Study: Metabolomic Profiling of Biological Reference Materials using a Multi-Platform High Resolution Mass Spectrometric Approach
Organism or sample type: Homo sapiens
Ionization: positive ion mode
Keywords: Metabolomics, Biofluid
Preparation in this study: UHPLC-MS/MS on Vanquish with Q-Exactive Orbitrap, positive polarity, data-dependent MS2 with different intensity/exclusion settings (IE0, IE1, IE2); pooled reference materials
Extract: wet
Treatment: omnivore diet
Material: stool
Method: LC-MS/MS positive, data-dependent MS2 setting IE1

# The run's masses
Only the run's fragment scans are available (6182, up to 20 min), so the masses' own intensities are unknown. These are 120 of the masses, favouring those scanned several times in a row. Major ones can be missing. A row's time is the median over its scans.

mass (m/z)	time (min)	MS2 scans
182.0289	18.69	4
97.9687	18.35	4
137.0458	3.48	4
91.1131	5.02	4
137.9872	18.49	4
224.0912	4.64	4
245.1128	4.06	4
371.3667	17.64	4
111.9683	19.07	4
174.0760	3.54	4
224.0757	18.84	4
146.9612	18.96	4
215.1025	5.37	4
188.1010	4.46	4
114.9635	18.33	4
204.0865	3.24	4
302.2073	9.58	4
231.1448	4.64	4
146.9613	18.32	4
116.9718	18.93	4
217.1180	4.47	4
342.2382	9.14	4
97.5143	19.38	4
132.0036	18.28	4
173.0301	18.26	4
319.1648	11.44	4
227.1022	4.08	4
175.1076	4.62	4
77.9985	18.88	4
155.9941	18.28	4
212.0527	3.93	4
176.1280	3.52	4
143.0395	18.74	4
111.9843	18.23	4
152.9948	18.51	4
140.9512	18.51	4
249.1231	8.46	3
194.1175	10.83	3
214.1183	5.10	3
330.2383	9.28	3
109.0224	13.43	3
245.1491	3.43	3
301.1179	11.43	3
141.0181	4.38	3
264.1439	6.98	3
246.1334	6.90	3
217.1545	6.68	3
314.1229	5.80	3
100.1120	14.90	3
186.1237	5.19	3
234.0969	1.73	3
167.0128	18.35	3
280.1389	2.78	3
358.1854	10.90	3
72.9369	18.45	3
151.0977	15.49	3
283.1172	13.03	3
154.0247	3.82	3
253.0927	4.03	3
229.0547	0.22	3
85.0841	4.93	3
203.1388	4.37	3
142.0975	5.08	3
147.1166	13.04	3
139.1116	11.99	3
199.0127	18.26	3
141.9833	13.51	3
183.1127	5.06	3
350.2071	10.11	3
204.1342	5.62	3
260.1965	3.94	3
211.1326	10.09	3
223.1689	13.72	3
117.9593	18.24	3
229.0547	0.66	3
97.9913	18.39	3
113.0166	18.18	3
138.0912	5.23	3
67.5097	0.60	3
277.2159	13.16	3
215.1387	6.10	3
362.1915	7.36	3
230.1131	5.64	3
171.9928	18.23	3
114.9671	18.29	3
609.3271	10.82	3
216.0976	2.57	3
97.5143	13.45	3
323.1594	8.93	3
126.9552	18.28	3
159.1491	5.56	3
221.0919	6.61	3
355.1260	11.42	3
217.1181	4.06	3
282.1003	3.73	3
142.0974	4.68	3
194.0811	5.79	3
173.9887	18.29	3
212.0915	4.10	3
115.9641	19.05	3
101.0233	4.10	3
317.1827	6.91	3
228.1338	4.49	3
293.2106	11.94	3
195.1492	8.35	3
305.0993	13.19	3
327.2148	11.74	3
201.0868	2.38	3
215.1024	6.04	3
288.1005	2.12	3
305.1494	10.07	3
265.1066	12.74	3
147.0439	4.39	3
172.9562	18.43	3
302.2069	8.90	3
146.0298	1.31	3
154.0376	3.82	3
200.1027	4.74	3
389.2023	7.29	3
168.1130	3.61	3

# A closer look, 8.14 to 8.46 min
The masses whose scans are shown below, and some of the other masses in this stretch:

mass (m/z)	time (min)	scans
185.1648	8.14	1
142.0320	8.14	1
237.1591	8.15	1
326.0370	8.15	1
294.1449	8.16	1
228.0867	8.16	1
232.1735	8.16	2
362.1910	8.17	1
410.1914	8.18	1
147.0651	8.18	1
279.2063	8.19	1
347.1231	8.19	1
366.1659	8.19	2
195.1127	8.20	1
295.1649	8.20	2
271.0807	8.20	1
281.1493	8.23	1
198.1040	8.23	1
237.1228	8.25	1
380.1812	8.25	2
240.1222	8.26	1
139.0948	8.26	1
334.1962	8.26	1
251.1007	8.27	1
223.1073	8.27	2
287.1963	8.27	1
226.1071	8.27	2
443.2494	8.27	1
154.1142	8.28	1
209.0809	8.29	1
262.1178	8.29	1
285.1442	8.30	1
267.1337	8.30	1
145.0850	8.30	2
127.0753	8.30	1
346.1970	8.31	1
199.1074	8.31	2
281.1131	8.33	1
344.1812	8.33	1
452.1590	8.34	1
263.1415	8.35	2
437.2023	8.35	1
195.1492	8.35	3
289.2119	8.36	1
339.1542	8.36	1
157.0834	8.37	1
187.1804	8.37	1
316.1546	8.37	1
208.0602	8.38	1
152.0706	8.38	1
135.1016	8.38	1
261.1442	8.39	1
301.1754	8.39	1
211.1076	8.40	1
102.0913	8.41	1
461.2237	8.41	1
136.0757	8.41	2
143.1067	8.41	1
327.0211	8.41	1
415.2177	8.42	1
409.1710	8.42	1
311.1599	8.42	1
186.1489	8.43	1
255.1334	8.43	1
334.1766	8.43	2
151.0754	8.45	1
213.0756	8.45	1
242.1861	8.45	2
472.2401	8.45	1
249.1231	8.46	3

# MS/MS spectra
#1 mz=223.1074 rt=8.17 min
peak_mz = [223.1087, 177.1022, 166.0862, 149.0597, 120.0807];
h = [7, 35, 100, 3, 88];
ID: Glycyl-phenylalanine, NCC(=O)NC(Cc1ccccc1)C(=O)O or a close isomer (C11H14N2O3, [M+H]+).
Peak assignments:
  223.1087: C11H15N2O3+ (precursor)
  177.1022: C10H13N2O+ (loss of CH2O2)
  166.0862: C9H12NO2+ (loss of C2H3NO)
  120.0807: C8H10N+ (loss of C3H5NO3)

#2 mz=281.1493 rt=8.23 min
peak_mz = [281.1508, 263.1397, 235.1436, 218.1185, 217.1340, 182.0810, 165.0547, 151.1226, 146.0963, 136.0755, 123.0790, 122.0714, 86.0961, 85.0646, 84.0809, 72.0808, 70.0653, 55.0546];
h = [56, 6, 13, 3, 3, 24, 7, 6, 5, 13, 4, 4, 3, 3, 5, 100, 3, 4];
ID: [M+H]+ of C14H20N2O4. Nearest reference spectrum Val-Tyr, N(C(=O)C(N)C(C)C)C(Cc1ccc(O)cc1)C(=O)O; the fit is partial, so an isomer is as likely.
Peak assignments:
  281.1508: C14H21N2O4+ (precursor)
  235.1436: C13H19N2O2+ (loss of CH2O2)
  182.0810: C9H12NO3+ (loss of C5H9NO)
  165.0547: C9H9O3+ (loss of C5H12N2O)
  136.0755: C8H10NO+ (loss of C6H11NO3)
  72.0808: C4H10N+
  55.0546: C4H7+

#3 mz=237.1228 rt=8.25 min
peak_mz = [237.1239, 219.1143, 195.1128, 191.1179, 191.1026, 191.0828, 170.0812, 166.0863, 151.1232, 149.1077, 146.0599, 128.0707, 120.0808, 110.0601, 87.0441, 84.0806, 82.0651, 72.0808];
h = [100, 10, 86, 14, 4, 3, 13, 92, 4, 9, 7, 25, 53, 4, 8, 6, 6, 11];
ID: Likely formula C12H16N2O3 ([M+H]+, ion C12H17N2O3+).
Peak assignments:
  237.1239: C12H17N2O3+ (precursor)
  195.1128: C10H15N2O2+ (loss of C2H2O)
  191.1179: C11H15N2O+ (loss of CH2O2)
  170.0812: C8H12NO3+ (loss of C4H5N)
  166.0863: C9H12NO2+ (loss of C3H5NO)
  151.1232: C9H15N2+ (loss of C3H2O3)
  149.1077: C9H13N2+ (loss of C3H4O3)
  146.0599: C9H8NO+ (loss of C3H9NO2)
  128.0707: C6H10NO2+ (loss of C6H7NO)
  120.0808: C8H10N+ (loss of C4H7NO3)
  110.0601: C6H8NO+ (loss of C6H9NO2)
  87.0441: C4H7O2+ (loss of C8H10N2O)
  84.0806: C5H10N+ (loss of C7H7NO3)
  82.0651: C5H8N+ (loss of C7H9NO3)
  72.0808: C4H10N+ (loss of C8H7NO3)

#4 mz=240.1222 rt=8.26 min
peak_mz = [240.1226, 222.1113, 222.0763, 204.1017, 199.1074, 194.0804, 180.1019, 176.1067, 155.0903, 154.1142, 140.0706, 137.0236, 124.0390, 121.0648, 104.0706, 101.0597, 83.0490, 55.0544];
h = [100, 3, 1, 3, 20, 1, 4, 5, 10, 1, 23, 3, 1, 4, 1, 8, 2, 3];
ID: Best ion formula, uncertain: C12H18NO4+.
Peak assignments:
  240.1226: C12H18NO4+ (precursor)
  204.1017: C12H14NO2+ (loss of 2 H2O)
  194.0804: C10H12NO3+ (loss of C2H6O)
  180.1019: C10H14NO2+ (loss of C2H4O2)
  176.1067: C11H14NO+ (loss of CH2O2 + H2O)
  140.0706: C7H10NO2+ (loss of C5H8O2)
  137.0236: C7H5O3+ (loss of C5H13NO)
  124.0390: C6H6NO2+ (loss of C6H12O2)
  121.0648: C8H9O+ (loss of C4H9NO3)
  104.0706: C4H10NO2+ (loss of C8H8O2)
  101.0597: C5H9O2+ (loss of C7H9NO2)
  83.0490: C5H7O+ (loss of C7H11NO3)
  55.0544: C4H7+ (loss of C8H11NO4)

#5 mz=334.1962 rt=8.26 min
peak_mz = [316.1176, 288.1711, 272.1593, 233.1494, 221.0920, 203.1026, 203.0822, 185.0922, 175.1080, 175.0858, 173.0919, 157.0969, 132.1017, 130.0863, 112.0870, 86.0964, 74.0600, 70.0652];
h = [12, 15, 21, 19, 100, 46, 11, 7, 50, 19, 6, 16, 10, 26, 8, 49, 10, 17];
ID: Likely formula C14H27N3O6 ([M+H]+, ion C14H28N3O6+).
Peak assignments:
  233.1494: C10H21N2O4+ (loss of C4H7NO2)
  221.0920: C11H13N2O3+
  203.1026: C8H15N2O4+ (loss of C6H13NO2)
  203.0822: C11H11N2O2+
  185.0922: C8H13N2O3+ (loss of C6H15NO3)
  175.1080: C7H15N2O3+ (loss of C7H13NO3)
  175.0858: C10H11N2O+
  173.0919: C7H13N2O3+ (loss of C7H15NO3)
  157.0969: C7H13N2O2+ (loss of C7H15NO4)
  132.1017: C6H14NO2+
  130.0863: C6H12NO2+
  112.0870: C5H10N3+
  86.0964: C5H12N+
  74.0600: C3H8NO+
  70.0652: C4H8N+

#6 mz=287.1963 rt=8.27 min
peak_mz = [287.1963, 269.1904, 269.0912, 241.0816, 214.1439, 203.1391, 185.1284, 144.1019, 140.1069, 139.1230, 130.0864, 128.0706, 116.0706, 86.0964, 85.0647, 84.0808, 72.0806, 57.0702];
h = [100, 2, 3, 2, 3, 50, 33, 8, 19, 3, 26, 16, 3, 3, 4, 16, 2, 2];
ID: Likely formula C14H26N2O4 ([M+H]+, ion C14H27N2O4+).
Peak assignments:
  287.1963: C14H27N2O4+ (precursor)
  214.1439: C11H20NO3+ (loss of C3H7NO)
  203.1391: C9H19N2O3+ (loss of C5H8O)
  185.1284: C9H17N2O2+ (loss of C5H10O2)
  144.1019: C7H14NO2+ (loss of C7H13NO2)
  140.1069: C8H14NO+ (loss of C6H13NO3)
  139.1230: C8H15N2+ (loss of C6H12O4)
  130.0864: C6H12NO2+ (loss of C8H15NO2)
  128.0706: C6H10NO2+ (loss of C8H17NO2)
  116.0706: C5H10NO2+ (loss of C9H17NO2)
  86.0964: C5H12N+
  85.0647: C5H9O+
  84.0808: C5H10N+
  57.0702: C4H9+

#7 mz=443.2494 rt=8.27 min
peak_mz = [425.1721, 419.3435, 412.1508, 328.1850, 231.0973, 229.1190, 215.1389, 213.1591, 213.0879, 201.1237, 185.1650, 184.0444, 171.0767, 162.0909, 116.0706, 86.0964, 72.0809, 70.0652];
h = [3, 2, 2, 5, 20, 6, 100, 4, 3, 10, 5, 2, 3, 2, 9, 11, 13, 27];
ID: Likely formula C20H34N4O7 ([M+H]+, ion C20H35N4O7+).
Peak assignments:
  231.0973: C9H15N2O5+
  229.1190: C10H17N2O4+
  215.1389: C10H19N2O3+
  201.1237: C9H17N2O3+
  185.1650: C10H21N2O+
  116.0706: C5H10NO2+
  86.0964: C5H12N+
  72.0809: C4H10N+
  70.0652: C4H8N+

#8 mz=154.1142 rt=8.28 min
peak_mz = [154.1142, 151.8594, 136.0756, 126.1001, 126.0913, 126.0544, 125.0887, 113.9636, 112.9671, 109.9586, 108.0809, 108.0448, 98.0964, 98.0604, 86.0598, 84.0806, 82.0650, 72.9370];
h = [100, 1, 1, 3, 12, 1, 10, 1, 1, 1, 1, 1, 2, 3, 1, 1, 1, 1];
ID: Formula: undetermined. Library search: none.

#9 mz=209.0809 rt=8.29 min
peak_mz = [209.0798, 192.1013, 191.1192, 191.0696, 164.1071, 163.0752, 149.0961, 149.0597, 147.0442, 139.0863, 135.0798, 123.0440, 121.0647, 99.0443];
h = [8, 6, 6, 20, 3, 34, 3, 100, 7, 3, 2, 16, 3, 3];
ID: Composition C11H13O4+; not identified further.
Peak assignments:
  209.0798: C11H13O4+ (precursor)
  191.0696: C11H11O3+ (loss of H2O)
  163.0752: C10H11O2+ (loss of CH2O2)
  149.0597: C9H9O2+ (loss of C2H4O2)
  147.0442: C9H7O2+ (loss of C2H6O2)
  123.0440: C7H7O2+ (loss of C4H6O2)

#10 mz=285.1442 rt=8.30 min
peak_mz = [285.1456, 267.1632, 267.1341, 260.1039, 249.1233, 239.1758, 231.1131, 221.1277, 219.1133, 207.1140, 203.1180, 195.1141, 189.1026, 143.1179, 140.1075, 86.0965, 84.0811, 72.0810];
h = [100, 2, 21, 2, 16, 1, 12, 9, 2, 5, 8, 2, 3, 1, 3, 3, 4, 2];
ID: Likely formula C13H20N2O5 ([M+H]+, ion C13H21N2O5+).
Peak assignments:
  285.1456: C13H21N2O5+ (precursor)
  267.1341: C13H19N2O4+ (loss of H2O)
  249.1233: C13H17N2O3+ (loss of 2 H2O)
  231.1131: C13H15N2O2+ (loss of 3 H2O)
  221.1277: C12H17N2O2+ (loss of CH2O2 + H2O)
  219.1133: C12H15N2O2+
  203.1180: C12H15N2O+
  189.1026: C11H13N2O+
  143.1179: C7H15N2O+ (loss of C6H6O4)
  140.1075: C8H14NO+ (loss of C5H7NO4)
  86.0965: C5H12N+ (loss of C8H9NO5)
  84.0811: C5H10N+
  72.0810: C4H10N+

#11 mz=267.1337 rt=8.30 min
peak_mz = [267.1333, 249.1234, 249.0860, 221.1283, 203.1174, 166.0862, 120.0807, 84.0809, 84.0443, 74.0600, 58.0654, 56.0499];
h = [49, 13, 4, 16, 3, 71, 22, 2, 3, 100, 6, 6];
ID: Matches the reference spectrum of H-Thr-Phe-OH. Formula C13H18N2O4, ion [M+H]+, structure C(=O)(NC(Cc1ccccc1)C(=O)O)C(N)C(C)O.
Peak assignments:
  267.1333: C13H19N2O4+ (precursor)
  249.1234: C13H17N2O3+ (loss of H2O)
  221.1283: C12H17N2O2+ (loss of CH2O2)
  203.1174: C12H15N2O+ (loss of CH2O2 + H2O)
  166.0862: C9H12NO2+ from *NC(Cc1ccccc1)C(=O)O
  120.0807: C8H10N+ phenylalanine immonium
  84.0809: C5H10N+ (loss of C8H9NO4)
  84.0443: C4H6NO+ (loss of C9H13NO3)
  74.0600: C3H8NO+ (loss of C10H11NO3)
  58.0654: C3H8N+
  56.0499: C3H6N+

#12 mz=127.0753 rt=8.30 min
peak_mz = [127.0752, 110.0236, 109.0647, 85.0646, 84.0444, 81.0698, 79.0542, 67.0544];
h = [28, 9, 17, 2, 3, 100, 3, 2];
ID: Composition C7H11O2+; not identified further.
Peak assignments:
  127.0752: C7H11O2+ (precursor)
  109.0647: C7H9O+ (loss of H2O)
  81.0698: C6H9+ (loss of CH2O2)

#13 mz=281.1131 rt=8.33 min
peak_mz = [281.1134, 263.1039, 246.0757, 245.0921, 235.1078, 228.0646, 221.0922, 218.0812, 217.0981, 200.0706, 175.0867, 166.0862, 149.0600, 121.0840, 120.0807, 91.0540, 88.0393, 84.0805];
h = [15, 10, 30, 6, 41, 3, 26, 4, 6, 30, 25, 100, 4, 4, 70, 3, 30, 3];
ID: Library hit: Asp-Phe; C13H16N2O5; [M+H]+; NC(CC(=O)O)C(O)=NC(Cc1ccccc1)C(=O)O.
Peak assignments:
  281.1134: C13H17N2O5+ (precursor)
  246.0757: C13H12NO4+ (loss of H2O + NH3)
  245.0921: C13H13N2O3+ (loss of 2 H2O)
  235.1078: C12H15N2O3+ (loss of CH2O2)
  228.0646: C13H10NO3+ (loss of 2 H2O + NH3)
  221.0922: C11H13N2O3+ from *C(N)C(O)=NC(Cc1ccccc1)C(=O)O
  218.0812: C12H12NO3+ (loss of CH5NO2)
  200.0706: C12H10NO2+
  175.0867: C10H11N2O+ (loss of C3H6O4)
  166.0862: C9H12NO2+ (loss of C4H5NO3)
  149.0600: C9H9O2+ from *C(Cc1ccccc1)C(=O)O
  120.0807: C8H10N+ phenylalanine immonium
  91.0540: C7H7+ benzyl/tropylium
  88.0393: C3H6NO2+ (loss of C10H11NO3)

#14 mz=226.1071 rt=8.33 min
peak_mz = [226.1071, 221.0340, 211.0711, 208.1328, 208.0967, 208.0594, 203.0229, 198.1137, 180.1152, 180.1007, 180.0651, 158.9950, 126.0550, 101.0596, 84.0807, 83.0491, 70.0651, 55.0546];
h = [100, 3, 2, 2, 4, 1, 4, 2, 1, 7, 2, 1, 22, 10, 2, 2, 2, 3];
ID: Composition C11H16NO4+; not identified further.
Candidates for C11H15NO4 [M+H]+, with the chance of each:
  0.26 5-(3-hydroxy-2-methyl-4-oxo-1-pyridinyl)pentanoic acid, Cc1c(O)c(=O)ccn1CCCCC(=O)O
  0.74 not listed
Peak assignments:
  226.1071: C11H16NO4+ (precursor)
  208.0967: C11H14NO3+ (loss of H2O)
  180.0651: C9H10NO3+ (loss of C2H6O)
  126.0550: C6H8NO2+ (loss of C5H8O2)
  101.0596: C5H9O2+ (loss of C6H7NO2)
  84.0807: C5H10N+ (loss of C6H6O4)
  83.0491: C5H7O+ (loss of C6H9NO3)
  70.0651: C4H8N+ (loss of C7H8O4)
  55.0546: C4H7+ (loss of C7H9NO4)

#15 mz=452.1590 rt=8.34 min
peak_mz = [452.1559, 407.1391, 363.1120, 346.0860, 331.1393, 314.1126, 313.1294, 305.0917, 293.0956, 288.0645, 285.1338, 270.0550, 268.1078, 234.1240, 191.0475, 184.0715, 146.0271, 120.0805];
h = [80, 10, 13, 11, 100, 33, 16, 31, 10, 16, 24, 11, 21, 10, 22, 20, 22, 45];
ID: By mass alone: 120.0805 C8H10N+. Possible markers: 120.0805 (phenylalanine immonium). Formula: undetermined. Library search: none.

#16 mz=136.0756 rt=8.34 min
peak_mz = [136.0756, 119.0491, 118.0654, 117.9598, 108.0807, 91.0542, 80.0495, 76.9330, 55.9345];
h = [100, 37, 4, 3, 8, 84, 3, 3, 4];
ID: Composition C8H10NO+; not identified further.
Peak assignments:
  136.0756: C8H10NO+ (precursor)
  119.0491: C8H7O+ (loss of NH3)
  118.0654: C8H8N+ (loss of H2O)
  108.0807: C7H10N+ (loss of CO)
  91.0542: C7H7+ (loss of CH3NO)
  80.0495: C5H6N+ (loss of C3H4O)

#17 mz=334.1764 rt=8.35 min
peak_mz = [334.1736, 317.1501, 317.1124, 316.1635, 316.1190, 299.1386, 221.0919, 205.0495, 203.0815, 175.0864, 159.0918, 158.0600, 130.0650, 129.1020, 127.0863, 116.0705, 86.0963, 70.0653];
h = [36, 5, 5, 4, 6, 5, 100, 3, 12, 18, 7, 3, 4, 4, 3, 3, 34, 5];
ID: Likely formula C17H23N3O4 ([M+H]+, ion C17H24N3O4+).
Candidates for C17H23N3O4 [M+H]+, with the chance of each:
  0.11 CC(C)CC(N)C(=O)NC(CC1C(=O)Nc2ccccc21)C(=O)O (in silico)
  0.89 not listed
Peak assignments:
  334.1736: C17H24N3O4+ (precursor)
  317.1501: C17H21N2O4+ (loss of NH3)
  299.1386: C17H19N2O3+ (loss of H2O + NH3)
  221.0919: C11H13N2O3+ (loss of C6H11NO)
  203.0815: C11H11N2O2+ (loss of C6H13NO2)
  175.0864: C10H11N2O+ (loss of C7H13NO3)
  159.0918: C10H11N2+ (loss of C7H13NO4)
  130.0650: C9H8N+
  129.1020: C6H13N2O+
  86.0963: C5H12N+
  70.0653: C4H8N+

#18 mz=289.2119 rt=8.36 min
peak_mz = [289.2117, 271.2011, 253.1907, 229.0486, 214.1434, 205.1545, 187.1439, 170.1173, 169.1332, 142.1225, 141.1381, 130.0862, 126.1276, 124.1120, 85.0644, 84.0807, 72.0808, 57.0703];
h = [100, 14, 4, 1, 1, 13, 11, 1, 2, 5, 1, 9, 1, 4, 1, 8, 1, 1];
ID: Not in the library, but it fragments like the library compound (CC(=O)NC(CCCCNCC(C)O)C(=O)O) offset by +42.0470 = +C3H6. Likely C14H28N2O4, observed as [M+H]+. The scaffold is a hypothesis.
Peak assignments:
  289.2117: C14H29N2O4+ (precursor)
  271.2011: C14H27N2O3+ (loss of H2O)
  253.1907: C14H25N2O2+ (loss of 2 H2O)
  214.1434: C11H20NO3+ (loss of C3H9NO)
  205.1545: C9H21N2O3+ (loss of C5H8O)
  187.1439: C9H19N2O2+ (loss of C5H10O2)
  170.1173: C9H16NO2+ (loss of C5H13NO2)
  169.1332: C9H17N2O+ (loss of C5H12O3)
  142.1225: C8H16NO+ (loss of C6H13NO3)
  141.1381: C8H17N2+ (loss of C6H12O4)
  130.0862: C6H12NO2+ (loss of C8H17NO2)
  126.1276: C8H16N+ (loss of C6H13NO4)
  124.1120: C8H14N+ (loss of C6H15NO4)
  84.0807: C5H10N+
  72.0808: C4H10N+

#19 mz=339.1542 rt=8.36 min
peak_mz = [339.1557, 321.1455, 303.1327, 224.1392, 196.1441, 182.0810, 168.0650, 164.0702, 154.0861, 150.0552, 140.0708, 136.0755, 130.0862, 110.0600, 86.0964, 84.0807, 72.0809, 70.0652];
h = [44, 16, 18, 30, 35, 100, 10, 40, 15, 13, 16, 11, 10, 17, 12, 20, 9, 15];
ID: Composition C16H23N2O6+; not identified further.
Peak assignments:
  339.1557: C16H23N2O6+ (precursor)
  321.1455: C16H21N2O5+ (loss of H2O)
  303.1327: C16H19N2O4+ (loss of 2 H2O)
  182.0810: C9H12NO3+ (loss of C7H11NO3)
  168.0650: C8H10NO3+ (loss of C8H13NO3)
  164.0702: C9H10NO2+ (loss of C7H13NO4)
  154.0861: C8H12NO2+ (loss of C8H11NO4)
  150.0552: C8H8NO2+ (loss of C8H15NO4)
  140.0708: C7H10NO2+ (loss of C9H13NO4)
  136.0755: C8H10NO+
  130.0862: C6H12NO2+
  110.0600: C6H8NO+
  86.0964: C5H12N+
  84.0807: C5H10N+
  72.0809: C4H10N+
  70.0652: C4H8N+

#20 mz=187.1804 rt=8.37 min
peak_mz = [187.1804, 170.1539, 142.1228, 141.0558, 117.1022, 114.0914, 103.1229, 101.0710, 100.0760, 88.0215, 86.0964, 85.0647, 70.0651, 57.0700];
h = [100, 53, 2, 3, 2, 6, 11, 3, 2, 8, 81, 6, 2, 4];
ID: Likely formula C10H22N2O ([M+H]+, ion C10H23N2O+).
Candidates for C10H22N2O [M+H]+, with the chance of each:
  0.06 C5:0 Cadaverine, CCCCC(=O)NCCCCCN (in silico)
  0.05 N-(5-aminopentyl)-3-methylbutanamide, CC(C)CC(=O)NCCCCCN (in silico)
  0.89 not listed
Peak assignments:
  187.1804: C10H23N2O+ (precursor)
  170.1539: C10H20NO+ (loss of NH3)
  114.0914: C6H12NO+ (loss of C4H11N)
  103.1229: C5H15N2+ (loss of C5H8O)
  86.0964: C5H12N+ (loss of C5H11NO)
  85.0647: C5H9O+ (loss of C5H14N2)
  57.0700: C4H9+ (loss of C6H14N2O)

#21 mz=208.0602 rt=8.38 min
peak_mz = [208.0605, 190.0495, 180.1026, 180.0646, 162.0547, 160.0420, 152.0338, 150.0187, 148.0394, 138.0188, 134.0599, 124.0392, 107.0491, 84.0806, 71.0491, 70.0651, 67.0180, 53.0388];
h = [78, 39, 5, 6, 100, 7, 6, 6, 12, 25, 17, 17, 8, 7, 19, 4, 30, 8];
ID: Composition C10H10NO4+; not identified further.
Peak assignments:
  208.0605: C10H10NO4+ (precursor)
  190.0495: C10H8NO3+ (loss of H2O)
  180.0646: C9H10NO3+ (loss of CO)
  162.0547: C9H8NO2+ (loss of CH2O2)
  152.0338: C7H6NO3+ (loss of C3H4O)
  150.0187: C7H4NO3+ (loss of C3H6O)
  148.0394: C8H6NO2+ (loss of C2H4O2)
  138.0188: C6H4NO3+ (loss of C4H6O)
  134.0599: C8H8NO+ (loss of C2H2O3)
  124.0392: C6H6NO2+ (loss of C4H4O2)
  107.0491: C7H7O+ (loss of C3H3NO3)
  71.0491: C4H7O+ (loss of C6H3NO3)
  67.0180: C4H3O+ (loss of C6H7NO3)
  53.0388: C4H5+ (loss of C6H5NO4)

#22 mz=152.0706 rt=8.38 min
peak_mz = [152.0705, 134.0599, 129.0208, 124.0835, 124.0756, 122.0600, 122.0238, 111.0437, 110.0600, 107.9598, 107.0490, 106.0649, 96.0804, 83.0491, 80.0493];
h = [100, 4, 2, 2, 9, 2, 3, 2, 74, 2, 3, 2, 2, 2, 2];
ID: Composition C8H10NO2+; not identified further.
Peak assignments:
  152.0705: C8H10NO2+ (precursor)
  134.0599: C8H8NO+ (loss of H2O)
  124.0756: C7H10NO+ (loss of CO)
  122.0238: C6H4NO2+ (loss of C2H6)
  110.0600: C6H8NO+ (loss of C2H2O)
  107.0490: C7H7O+ (loss of CH3NO)

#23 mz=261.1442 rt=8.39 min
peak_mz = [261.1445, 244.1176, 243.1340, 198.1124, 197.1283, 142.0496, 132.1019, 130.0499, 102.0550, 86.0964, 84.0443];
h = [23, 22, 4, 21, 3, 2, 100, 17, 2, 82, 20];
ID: Level 2: gamma-Glutamylleucine | C11H20N2O5 | [M+H]+ | C(CC(N)C(=O)O)C(O)=NC(CC(C)C)C(=O)O A positional isomer or stereoisomer could give the same spectrum.
Peak assignments:
  261.1445: C11H21N2O5+ (precursor)
  244.1176: C11H18NO5+ (loss of NH3)
  243.1340: C11H19N2O4+ (loss of H2O)
  198.1124: C10H16NO3+ (loss of CH5NO2)
  142.0496: C6H8NO3+ (loss of C5H13NO2)
  132.1019: C6H14NO2+ (loss of C5H7NO3)
  130.0499: C5H8NO3+ (loss of C6H13NO2)
  102.0550: C4H8NO2+ (loss of C7H13NO3)
  86.0964: C5H12N+ (loss of C6H9NO5)
  84.0443: C4H6NO+ (loss of C7H15NO4)

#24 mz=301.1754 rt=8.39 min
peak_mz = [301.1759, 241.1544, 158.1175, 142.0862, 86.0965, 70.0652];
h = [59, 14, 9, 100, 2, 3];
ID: Likely formula C14H24N2O5 ([M+H]+, ion C14H25N2O5+).
Candidates for C14H24N2O5 [M+H]+, with the chance of each:
  0.13 CC(C)CC(NC(C)C(=O)N1CCCC1C(=O)O)C(=O)O
  0.87 not listed
Peak assignments:
  301.1759: C14H25N2O5+ (precursor)
  241.1544: C12H21N2O3+ (loss of C2H4O2)
  158.1175: C8H16NO2+ (loss of C6H9NO3)
  142.0862: C7H12NO2+ (loss of C7H13NO3)

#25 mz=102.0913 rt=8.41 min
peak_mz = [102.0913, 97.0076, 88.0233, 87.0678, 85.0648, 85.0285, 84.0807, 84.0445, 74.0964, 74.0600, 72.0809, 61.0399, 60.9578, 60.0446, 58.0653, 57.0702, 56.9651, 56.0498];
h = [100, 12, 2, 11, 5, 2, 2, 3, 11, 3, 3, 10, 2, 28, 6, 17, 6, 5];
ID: Composition C5H12NO+; not identified further.
Peak assignments:
  102.0913: C5H12NO+ (precursor)
  85.0648: C5H9O+ (loss of NH3)
  84.0807: C5H10N+ (loss of H2O)
  74.0964: C4H12N+ (loss of CO)
  74.0600: C3H8NO+ (loss of C2H4)
  72.0809: C4H10N+ (loss of CH2O)
  60.0446: C2H6NO+ (loss of C3H6)
  58.0653: C3H8N+ (loss of C2H4O)
  57.0702: C4H9+ (loss of CH3NO)
  56.0498: C3H6N+ (loss of C2H6O)

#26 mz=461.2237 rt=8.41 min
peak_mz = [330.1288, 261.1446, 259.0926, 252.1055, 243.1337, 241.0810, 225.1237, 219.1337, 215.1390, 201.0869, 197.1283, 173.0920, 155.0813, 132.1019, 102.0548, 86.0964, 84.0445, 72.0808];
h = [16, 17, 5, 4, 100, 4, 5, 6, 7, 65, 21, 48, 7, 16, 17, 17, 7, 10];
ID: Likely formula C19H32N4O9 ([M+H]+, ion C19H33N4O9+).
Peak assignments:
  330.1288: C13H20N3O7+ (loss of C6H13NO2)
  261.1446: C11H21N2O5+
  259.0926: C10H15N2O6+
  243.1337: C11H19N2O4+
  241.0810: C10H13N2O5+
  225.1237: C11H17N2O3+
  219.1337: C9H19N2O4+
  215.1390: C10H19N2O3+
  201.0869: C8H13N2O4+
  197.1283: C10H17N2O2+
  173.0920: C7H13N2O3+
  155.0813: C7H11N2O2+
  132.1019: C6H14NO2+
  102.0548: C4H8NO2+
  86.0964: C5H12N+
  84.0445: C4H6NO+
  72.0808: C4H10N+

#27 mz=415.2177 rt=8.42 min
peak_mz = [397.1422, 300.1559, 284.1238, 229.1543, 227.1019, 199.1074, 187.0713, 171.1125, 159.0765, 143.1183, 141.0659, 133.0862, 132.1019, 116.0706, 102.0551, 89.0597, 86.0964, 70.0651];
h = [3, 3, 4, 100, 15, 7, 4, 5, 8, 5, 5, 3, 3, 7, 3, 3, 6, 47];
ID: Likely formula C18H30N4O7 ([M+H]+, ion C18H31N4O7+).
Peak assignments:
  284.1238: C12H18N3O5+ (loss of C6H13NO2)
  229.1543: C11H21N2O3+ (loss of C7H10N2O4)
  227.1019: C10H15N2O4+ (loss of C8H16N2O3)
  199.1074: C9H15N2O3+
  187.0713: C7H11N2O4+
  171.1125: C8H15N2O2+
  159.0765: C6H11N2O3+
  143.1183: C7H15N2O+
  141.0659: C6H9N2O2+
  116.0706: C5H10NO2+
  86.0964: C5H12N+
  70.0651: C4H8N+

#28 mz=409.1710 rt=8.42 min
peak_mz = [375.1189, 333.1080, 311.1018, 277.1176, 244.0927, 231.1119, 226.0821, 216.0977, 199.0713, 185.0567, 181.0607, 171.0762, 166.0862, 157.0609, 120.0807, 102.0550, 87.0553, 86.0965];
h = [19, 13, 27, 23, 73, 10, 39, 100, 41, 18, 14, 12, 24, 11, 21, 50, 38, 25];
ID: Likely formula C18H24N4O7 ([M+H]+, ion C18H25N4O7+).
Candidates for C18H24N4O7 [M+H]+, with the chance of each:
  0.49 Asn-Glu-Phe, NC(=O)CC(N)C(=O)NC(CCC(=O)O)C(=O)NC(Cc1ccccc1)C(=O)O
  0.51 not listed
Peak assignments:
  333.1080: C16H17N2O6+ (loss of C2H8N2O)
  311.1018: C17H15N2O4+
  277.1176: C14H17N2O4+ (loss of C4H8N2O3)
  244.0927: C9H14N3O5+ (loss of C9H11NO2)
  231.1119: C13H15N2O2+ (loss of C5H10N2O5)
  226.0821: C9H12N3O4+ (loss of C9H13NO3)
  216.0977: C8H14N3O4+ (loss of C10H11NO3)
  199.0713: C8H11N2O4+
  181.0607: C8H9N2O3+
  171.0762: C7H11N2O3+
  166.0862: C9H12NO2+
  157.0609: C6H9N2O3+
  120.0807: C8H10N+
  102.0550: C4H8NO2+
  87.0553: C3H7N2O+
  86.0965: C5H12N+

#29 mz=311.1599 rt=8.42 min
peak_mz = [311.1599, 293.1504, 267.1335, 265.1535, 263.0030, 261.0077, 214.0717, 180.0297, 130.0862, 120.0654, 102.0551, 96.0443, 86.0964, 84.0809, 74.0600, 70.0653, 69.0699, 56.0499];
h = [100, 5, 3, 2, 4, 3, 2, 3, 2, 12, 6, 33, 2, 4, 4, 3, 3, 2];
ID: Likely formula C15H22N2O5 ([M+H]+, ion C15H23N2O5+).
Peak assignments:
  311.1599: C15H23N2O5+ (precursor)
  293.1504: C15H21N2O4+ (loss of H2O)
  267.1335: C13H19N2O4+ (loss of C2H4O)
  214.0717: C9H12NO5+ (loss of C6H11N)
  180.0297: C8H6NO4+ (loss of C7H17NO)
  130.0862: C6H12NO2+ (loss of C9H11NO3)
  120.0654: C4H10NO3+ (loss of C11H13NO2)
  102.0551: C4H8NO2+
  96.0443: C5H6NO+
  86.0964: C5H12N+
  84.0809: C5H10N+
  74.0600: C3H8NO+
  70.0653: C4H8N+
  69.0699: C5H9+
  56.0499: C3H6N+

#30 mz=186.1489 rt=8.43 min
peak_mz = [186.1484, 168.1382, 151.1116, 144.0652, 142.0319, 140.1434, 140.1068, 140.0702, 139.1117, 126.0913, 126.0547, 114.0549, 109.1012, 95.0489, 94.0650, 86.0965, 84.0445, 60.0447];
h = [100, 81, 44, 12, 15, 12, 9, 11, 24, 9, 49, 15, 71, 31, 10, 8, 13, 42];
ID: Likely formula C10H19NO2 ([M+H]+, ion C10H20NO2+).
Candidates for C10H19NO2 [M+H]+, with the chance of each:
  0.27 Atagabalin, CC1CC(CN)(CC(=O)O)CC1C
  0.73 not listed
Peak assignments:
  186.1484: C10H20NO2+ (precursor)
  168.1382: C10H18NO+ (loss of H2O)
  151.1116: C10H15O+ (loss of H2O + NH3)
  140.1434: C9H18N+ (loss of CH2O2)
  140.1068: C8H14NO+ (loss of C2H6O)
  139.1117: C9H15O+ (loss of CH5NO)
  126.0913: C7H12NO+ (loss of C3H8O)
  114.0549: C5H8NO2+ (loss of C5H12)
  109.1012: C8H13+ (loss of C2H7NO2)
  95.0489: C6H7O+
  94.0650: C6H8N+
  86.0965: C5H12N+ (loss of C5H8O2)
  84.0445: C4H6NO+ (loss of C6H14O)
  60.0447: C2H6NO+ (loss of C8H14O)

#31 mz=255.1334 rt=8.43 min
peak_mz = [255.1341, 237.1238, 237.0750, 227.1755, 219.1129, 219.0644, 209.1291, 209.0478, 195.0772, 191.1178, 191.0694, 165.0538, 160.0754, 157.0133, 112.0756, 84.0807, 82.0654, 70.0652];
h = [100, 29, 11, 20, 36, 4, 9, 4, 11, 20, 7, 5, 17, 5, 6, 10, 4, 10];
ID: Best ion formula, uncertain: C12H19N2O4+.
Peak assignments:
  255.1341: C12H19N2O4+ (precursor)
  237.1238: C12H17N2O3+ (loss of H2O)
  219.1129: C12H15N2O2+ (loss of 2 H2O)
  209.1291: C11H17N2O2+ (loss of CH2O2)
  195.0772: C9H11N2O3+ (loss of C3H8O)
  191.1178: C11H15N2O+ (loss of CH2O2 + H2O)
  191.0694: C11H11O3+
  165.0538: C9H9O3+ (loss of C3H10N2O)
  160.0754: C10H10NO+
  112.0756: C6H10NO+ (loss of C6H9NO3)
  84.0807: C5H10N+ (loss of C7H9NO4)
  82.0654: C5H8N+ (loss of C7H11NO4)
  70.0652: C4H8N+ (loss of C8H11NO4)

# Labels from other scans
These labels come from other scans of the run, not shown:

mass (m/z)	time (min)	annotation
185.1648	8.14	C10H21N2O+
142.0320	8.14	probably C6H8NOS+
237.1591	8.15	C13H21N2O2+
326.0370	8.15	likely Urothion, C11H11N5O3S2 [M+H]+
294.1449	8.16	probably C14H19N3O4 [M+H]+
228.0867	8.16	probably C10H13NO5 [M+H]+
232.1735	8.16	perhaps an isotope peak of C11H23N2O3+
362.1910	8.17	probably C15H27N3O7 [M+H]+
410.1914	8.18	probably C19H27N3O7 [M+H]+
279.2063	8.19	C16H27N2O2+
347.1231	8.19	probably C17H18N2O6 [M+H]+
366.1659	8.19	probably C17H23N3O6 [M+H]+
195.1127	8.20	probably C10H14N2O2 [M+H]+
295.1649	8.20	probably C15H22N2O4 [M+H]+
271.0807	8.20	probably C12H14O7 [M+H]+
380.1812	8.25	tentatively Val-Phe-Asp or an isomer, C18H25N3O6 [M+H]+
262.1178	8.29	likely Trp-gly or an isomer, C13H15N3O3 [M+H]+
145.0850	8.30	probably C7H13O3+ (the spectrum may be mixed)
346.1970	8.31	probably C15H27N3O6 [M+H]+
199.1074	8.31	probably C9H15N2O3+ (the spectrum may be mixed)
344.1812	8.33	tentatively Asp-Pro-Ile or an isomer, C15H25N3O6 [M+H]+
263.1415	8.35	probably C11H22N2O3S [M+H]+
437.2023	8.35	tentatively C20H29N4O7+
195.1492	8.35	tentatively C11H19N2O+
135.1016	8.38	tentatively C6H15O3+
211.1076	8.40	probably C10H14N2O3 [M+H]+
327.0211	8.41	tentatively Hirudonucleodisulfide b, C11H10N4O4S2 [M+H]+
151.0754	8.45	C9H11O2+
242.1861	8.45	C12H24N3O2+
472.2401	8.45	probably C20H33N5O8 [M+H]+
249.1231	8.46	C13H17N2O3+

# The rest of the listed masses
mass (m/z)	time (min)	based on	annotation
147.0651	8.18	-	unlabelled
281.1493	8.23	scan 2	tentatively Val-Tyr or an isomer, C14H20N2O4 [M+H]+
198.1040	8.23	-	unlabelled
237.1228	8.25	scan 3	probably C12H16N2O3 [M+H]+
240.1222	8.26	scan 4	tentatively C12H18NO4+
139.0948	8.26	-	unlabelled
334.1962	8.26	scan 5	probably C14H27N3O6 [M+H]+
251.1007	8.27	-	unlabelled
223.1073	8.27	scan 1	Glycyl-phenylalanine or an isomer, C11H14N2O3 [M+H]+
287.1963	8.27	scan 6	probably C14H26N2O4 [M+H]+
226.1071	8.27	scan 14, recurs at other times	C11H16NO4+ (perhaps background, or a peak's tail)
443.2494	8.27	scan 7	probably C20H34N4O7 [M+H]+
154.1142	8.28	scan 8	unlabelled
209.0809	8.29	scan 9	C11H13O4+
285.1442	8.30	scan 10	probably C13H20N2O5 [M+H]+
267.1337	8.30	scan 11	putatively H-Thr-Phe-OH, C13H18N2O4 [M+H]+
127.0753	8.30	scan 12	C7H11O2+
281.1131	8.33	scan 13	putatively Asp-Phe, C13H16N2O5 [M+H]+
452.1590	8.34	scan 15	unlabelled
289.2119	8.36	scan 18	probably C14H28N2O4 [M+H]+
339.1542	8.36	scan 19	C16H23N2O6+
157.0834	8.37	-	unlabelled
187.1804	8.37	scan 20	probably C10H22N2O [M+H]+
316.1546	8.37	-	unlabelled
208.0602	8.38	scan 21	C10H10NO4+
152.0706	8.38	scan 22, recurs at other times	C8H10NO2+ (perhaps background, or a peak's tail)
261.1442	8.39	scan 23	putatively gamma-Glutamylleucine or an isomer, C11H20N2O5 [M+H]+
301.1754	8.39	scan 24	probably C14H24N2O5 [M+H]+
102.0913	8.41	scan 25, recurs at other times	C5H12NO+ (perhaps background, or a peak's tail)
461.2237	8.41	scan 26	probably C19H32N4O9 [M+H]+
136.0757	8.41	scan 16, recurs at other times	C8H10NO+ (perhaps background, or a peak's tail)
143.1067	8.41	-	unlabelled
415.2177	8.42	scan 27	probably C18H30N4O7 [M+H]+
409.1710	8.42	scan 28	probably C18H24N4O7 [M+H]+
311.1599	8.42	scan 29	probably C15H22N2O5 [M+H]+
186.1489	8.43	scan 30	probably C10H19NO2 [M+H]+
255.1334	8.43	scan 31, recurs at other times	tentatively C12H19N2O4+ (perhaps background, or a peak's tail)
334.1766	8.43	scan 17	probably C17H23N3O4 [M+H]+
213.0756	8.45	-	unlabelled